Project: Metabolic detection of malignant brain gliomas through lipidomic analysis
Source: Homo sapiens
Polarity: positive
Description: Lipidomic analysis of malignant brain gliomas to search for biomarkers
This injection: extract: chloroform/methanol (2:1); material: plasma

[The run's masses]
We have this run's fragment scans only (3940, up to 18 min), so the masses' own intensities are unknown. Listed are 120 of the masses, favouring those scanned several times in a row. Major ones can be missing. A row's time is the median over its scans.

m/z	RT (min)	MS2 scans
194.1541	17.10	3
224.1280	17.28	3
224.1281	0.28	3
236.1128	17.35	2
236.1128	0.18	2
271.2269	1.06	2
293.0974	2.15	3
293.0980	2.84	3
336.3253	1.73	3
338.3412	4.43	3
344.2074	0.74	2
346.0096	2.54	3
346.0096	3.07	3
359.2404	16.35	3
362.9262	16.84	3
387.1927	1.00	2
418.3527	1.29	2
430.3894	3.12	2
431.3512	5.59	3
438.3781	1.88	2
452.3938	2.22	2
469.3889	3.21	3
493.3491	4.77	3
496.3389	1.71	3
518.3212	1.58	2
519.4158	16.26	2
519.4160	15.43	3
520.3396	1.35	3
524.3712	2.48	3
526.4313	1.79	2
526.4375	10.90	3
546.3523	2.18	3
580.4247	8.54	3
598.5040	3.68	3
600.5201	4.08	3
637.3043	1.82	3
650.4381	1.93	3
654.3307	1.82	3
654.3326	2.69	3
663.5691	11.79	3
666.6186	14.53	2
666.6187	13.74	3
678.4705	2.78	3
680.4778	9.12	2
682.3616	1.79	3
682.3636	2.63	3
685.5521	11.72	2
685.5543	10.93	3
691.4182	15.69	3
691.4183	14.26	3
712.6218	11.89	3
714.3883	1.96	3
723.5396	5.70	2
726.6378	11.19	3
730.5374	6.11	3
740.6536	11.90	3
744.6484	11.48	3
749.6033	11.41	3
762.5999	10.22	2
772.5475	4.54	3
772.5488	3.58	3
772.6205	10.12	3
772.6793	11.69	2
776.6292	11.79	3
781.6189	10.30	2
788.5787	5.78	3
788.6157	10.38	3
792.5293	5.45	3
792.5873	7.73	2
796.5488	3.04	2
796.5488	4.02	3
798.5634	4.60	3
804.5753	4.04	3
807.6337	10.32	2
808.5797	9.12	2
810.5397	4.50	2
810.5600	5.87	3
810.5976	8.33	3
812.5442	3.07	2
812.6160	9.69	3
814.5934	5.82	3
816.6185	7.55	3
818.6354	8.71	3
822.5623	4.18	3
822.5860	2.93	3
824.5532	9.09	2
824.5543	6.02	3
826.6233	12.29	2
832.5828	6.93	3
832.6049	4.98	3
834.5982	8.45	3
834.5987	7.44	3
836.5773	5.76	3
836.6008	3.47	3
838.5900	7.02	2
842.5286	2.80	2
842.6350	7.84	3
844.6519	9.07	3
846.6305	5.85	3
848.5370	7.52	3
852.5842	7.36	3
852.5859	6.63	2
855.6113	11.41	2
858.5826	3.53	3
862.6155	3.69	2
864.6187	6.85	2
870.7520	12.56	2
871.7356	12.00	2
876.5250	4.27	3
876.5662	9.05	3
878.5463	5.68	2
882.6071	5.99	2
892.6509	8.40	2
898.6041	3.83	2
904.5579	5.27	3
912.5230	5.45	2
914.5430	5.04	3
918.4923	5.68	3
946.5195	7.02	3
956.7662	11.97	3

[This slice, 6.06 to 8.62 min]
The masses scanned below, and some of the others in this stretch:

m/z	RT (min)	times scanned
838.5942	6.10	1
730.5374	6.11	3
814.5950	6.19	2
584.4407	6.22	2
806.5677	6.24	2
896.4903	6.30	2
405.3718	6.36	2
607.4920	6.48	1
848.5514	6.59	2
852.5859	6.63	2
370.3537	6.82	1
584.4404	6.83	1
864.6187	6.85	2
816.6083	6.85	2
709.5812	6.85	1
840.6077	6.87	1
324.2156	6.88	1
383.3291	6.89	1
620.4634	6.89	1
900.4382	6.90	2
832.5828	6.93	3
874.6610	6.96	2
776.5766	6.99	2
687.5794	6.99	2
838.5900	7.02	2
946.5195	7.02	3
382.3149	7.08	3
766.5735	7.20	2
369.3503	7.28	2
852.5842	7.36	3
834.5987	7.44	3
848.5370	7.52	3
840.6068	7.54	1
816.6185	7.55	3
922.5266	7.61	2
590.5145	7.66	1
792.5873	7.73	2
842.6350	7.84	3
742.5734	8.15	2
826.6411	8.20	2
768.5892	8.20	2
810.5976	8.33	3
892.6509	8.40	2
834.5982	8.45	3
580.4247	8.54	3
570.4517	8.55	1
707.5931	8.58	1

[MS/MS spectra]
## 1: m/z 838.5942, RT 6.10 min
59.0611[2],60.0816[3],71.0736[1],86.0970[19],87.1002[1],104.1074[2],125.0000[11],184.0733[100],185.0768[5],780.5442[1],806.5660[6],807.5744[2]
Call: Tentative composition C45H86NNaO9P+. Another ion of the same compound would help confirm this.

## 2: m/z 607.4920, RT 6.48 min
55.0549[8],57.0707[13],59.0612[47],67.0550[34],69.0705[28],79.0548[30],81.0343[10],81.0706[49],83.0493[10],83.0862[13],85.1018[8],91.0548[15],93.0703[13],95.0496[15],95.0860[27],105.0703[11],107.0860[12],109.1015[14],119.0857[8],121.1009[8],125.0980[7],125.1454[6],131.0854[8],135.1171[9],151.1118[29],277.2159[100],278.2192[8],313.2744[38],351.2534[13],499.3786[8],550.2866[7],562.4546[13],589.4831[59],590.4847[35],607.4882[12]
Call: Losses from the precursor: H2O to 589.4831. Tentative composition C37H67O6+.

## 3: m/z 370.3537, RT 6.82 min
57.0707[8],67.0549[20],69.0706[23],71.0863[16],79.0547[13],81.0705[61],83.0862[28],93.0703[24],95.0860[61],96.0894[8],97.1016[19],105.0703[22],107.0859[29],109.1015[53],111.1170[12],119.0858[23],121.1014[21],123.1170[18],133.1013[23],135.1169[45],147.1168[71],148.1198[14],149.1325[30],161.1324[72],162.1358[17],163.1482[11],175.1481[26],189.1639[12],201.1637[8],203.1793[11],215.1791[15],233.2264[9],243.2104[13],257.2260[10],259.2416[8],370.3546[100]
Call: Composition C27H45+; not identified further. Likely class: Steroids and steroid derivatives. The selected precursor is its M+1 isotope peak.

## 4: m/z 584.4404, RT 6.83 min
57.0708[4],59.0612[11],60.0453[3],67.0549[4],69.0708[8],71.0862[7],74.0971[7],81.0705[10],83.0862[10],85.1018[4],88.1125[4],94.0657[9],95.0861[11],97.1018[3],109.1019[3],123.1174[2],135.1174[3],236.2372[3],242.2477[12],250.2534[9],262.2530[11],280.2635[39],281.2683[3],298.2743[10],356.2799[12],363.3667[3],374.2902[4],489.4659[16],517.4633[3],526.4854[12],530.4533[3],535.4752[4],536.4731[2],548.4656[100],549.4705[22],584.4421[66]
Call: Losses from the precursor: HCl to 548.4656. Low-mass fragments fit 95.0861 C7H11+, 94.0657 C6H8N+, 83.0862 C6H11+, 81.0705 C6H9+, 59.0612 C2H7N2+. No formula scored well. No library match.

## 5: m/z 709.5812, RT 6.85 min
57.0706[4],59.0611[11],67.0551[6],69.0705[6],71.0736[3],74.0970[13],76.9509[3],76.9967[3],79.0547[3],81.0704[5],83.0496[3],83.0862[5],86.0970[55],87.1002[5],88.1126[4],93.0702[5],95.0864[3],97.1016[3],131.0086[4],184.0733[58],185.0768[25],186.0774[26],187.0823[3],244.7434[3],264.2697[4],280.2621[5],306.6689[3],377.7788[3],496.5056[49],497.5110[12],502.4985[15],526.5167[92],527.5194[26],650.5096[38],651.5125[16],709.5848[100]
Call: Losses from the precursor: C3H9N to 650.5096. Low-mass fragments fit 86.0970 C5H12N+, 74.0970 C4H12N+, 69.0705 C5H9+, 67.0551 C5H7+, 59.0611 C2H7N2+. No formula scored well. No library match.

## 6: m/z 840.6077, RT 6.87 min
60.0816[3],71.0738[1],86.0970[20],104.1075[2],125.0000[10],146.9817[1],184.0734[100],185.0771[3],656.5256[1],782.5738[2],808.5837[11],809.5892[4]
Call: Losses from the precursor: CH4O to 808.5837. Peaks explained: 808.5837 C46H83NO8P+, 125.0000 C2H6O4P+, 86.0970 C5H12N+. Tentative composition C47H87NO9P+.

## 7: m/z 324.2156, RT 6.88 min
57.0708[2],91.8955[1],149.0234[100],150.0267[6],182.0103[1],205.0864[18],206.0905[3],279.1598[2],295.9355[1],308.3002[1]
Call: Tentatively 2-O-(3-methylbutyl) 1-O-pentyl benzene-1,2-dicarboxylate, CCCCCOC(=O)c1ccccc1C(=O)OCCC(C)C or a related isomer (C18H26O4, [M+NH4]+). Likely class: Benzene and substituted derivatives.

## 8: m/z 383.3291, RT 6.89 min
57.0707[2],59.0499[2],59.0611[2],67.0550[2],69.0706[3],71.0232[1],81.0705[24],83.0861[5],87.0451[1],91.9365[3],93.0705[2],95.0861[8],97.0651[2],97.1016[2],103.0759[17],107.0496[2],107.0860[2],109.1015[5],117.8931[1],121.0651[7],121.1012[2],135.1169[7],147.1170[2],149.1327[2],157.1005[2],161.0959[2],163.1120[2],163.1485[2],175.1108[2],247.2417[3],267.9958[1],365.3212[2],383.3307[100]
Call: Ion C27H43O+, likely [M+H]+ of C27H42O; structure open. A better scan would help confirm this.
Possible structures for C27H42O [M+H]+ (probability):
  0.15 CC(C)CCCC(C)C1CCC2C3CC=C4CC(=O)C=CC4(C)C3CCC12C (in silico)
  0.04 CC(C)CCCC(C)C1CCC2C3CCC4=CC=CC(=O)C4(C)C3CCC12C
  0.04 CC(C)CCCC(C)C1CCC2C3CC(=O)C4=CC=CCC4(C)C3CCC12C
  0.03 CC(C)CCCC(C)C1CCC2C3CC=C4C(=O)C=CCC4(C)C3CCC12C
  0.74 something else

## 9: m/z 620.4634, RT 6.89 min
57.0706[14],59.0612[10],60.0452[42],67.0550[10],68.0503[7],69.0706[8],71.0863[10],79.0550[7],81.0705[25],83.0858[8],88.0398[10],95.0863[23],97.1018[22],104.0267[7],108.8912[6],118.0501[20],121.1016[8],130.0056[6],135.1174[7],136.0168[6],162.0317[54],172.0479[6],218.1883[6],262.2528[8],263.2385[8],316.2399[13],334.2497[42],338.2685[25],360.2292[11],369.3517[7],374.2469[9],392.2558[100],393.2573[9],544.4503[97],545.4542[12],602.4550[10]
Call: Low-mass fragments fit 118.0501 C4H8NO3+, 97.1018 C7H13+, 95.0863 C7H11+, 81.0705 C6H9+, 60.0452 C2H6NO+. No formula scored well. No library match.

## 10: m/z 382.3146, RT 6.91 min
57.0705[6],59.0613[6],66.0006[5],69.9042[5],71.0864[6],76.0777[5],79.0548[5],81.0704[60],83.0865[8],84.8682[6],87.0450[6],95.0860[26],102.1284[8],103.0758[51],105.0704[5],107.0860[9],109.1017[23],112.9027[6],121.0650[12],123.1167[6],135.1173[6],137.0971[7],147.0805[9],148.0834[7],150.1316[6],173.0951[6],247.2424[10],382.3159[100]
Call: Low-mass fragments fit 109.1017 C8H13+, 107.0860 C8H11+, 102.1284 C6H16N+, 95.0860 C7H11+, 81.0704 C6H9+. No formula scored well. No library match.

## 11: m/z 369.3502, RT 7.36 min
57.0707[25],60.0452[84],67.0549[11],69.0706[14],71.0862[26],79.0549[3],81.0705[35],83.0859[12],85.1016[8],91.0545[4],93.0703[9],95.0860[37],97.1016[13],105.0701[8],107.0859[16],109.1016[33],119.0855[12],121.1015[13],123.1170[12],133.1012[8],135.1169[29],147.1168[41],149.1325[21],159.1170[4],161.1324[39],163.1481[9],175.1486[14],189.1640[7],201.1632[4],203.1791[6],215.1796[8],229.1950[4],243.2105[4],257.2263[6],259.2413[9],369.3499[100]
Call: Composition C27H45+; not identified further. Likely class: Steroids and steroid derivatives.

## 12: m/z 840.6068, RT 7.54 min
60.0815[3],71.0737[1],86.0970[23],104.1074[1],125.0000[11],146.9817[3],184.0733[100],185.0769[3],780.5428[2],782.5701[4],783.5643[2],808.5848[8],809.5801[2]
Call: Assigned ions: 808.5848 C46H83NO8P+, 125.0000 C2H6O4P+, 86.0970 C5H12N+. Tentative composition C47H87NO9P+.

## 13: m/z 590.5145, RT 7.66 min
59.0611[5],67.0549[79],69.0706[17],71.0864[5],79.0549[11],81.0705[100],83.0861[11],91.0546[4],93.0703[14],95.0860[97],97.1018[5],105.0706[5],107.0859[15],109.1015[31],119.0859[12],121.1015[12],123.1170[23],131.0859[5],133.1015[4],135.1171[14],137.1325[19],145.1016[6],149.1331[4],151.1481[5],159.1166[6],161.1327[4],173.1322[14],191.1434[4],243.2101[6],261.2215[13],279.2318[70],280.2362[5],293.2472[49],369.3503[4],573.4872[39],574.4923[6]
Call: Peaks explained: 95.0860 C7H11+, 81.0705 C6H9+, 67.0549 C5H7+. Ion C37H68NO4+, likely [M+NH4]+ of C37H64O4; structure open.

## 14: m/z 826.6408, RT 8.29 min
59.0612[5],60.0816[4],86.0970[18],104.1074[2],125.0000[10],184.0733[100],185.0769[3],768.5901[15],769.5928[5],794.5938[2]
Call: Low-mass fragments fit 86.0970 C5H12N+, 59.0612 C2H7N2+. No formula scored well. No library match.

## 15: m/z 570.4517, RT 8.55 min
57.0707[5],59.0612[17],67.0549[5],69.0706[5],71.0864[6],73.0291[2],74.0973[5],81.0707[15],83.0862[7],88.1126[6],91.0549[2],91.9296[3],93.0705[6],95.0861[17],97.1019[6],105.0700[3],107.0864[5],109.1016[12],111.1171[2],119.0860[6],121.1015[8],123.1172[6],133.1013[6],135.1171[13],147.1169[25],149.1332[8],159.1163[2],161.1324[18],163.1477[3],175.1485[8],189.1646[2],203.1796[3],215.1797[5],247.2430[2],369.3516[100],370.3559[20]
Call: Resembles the [M+H]+ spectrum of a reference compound (CC(C)CCCC(C)C1CCC2C3CC=C4CC(NC(Cc5ccc(O)c(O)c5)C(=O)O)CCC4(C)C3CCC12C, m/z 566.4204); the precursor differs by +H4. That gives C36H59NO4 ([M+H]+). Suggests four more hydrogens. The scaffold is a hypothesis.

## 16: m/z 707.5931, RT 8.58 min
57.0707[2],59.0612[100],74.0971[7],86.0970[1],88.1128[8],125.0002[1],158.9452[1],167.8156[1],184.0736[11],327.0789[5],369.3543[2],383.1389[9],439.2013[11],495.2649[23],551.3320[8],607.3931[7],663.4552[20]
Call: Composition C42H79N2O6+; not identified further. Another ion of the same compound would help confirm this.

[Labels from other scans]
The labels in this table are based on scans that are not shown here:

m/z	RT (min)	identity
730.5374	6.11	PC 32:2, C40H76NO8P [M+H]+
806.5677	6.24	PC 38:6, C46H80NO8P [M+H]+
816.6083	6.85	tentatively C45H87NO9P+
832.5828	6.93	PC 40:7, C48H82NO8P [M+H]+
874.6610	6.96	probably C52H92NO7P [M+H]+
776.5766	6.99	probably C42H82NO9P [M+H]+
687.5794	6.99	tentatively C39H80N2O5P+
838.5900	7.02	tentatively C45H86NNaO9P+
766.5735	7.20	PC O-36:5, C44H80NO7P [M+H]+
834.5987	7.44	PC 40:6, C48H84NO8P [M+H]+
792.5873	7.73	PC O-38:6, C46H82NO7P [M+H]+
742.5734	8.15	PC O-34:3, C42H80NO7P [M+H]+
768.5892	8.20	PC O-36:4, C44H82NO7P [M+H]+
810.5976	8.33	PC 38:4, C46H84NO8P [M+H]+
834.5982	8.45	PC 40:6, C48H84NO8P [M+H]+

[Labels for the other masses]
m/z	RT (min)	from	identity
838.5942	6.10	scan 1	tentatively C45H86NNaO9P+
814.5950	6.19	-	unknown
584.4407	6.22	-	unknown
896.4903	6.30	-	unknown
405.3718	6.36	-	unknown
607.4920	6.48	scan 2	tentatively C37H67O6+
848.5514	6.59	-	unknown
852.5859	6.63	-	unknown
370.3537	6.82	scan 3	perhaps an isotope peak of C27H45+
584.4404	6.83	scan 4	unknown
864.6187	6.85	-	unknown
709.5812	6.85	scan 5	unknown
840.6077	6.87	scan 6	tentatively C47H87NO9P+
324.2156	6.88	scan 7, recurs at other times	tentatively 2-O-(3-methylbutyl) 1-O-pentyl benzene-1,2-dicarboxylate or an isomer, C18H26O4 [M+NH4]+, usually a lab contaminant (perhaps background, or a peak's tail)
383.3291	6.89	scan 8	probably C27H42O [M+H]+
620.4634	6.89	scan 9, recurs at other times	unknown (perhaps background, or a peak's tail)
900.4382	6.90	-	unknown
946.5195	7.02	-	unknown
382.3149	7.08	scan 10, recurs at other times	unknown (perhaps background, or a peak's tail)
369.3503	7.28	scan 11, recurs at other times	C27H45+ (perhaps background, or a peak's tail)
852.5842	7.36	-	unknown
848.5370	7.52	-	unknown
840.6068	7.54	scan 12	tentatively C47H87NO9P+
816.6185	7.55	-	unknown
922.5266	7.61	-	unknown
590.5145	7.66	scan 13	probably C37H64O4 [M+NH4]+
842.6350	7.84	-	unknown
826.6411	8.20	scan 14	unknown
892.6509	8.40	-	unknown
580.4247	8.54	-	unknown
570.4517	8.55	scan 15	probably C36H59NO4 [M+H]+
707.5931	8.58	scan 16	probably C42H79N2O6+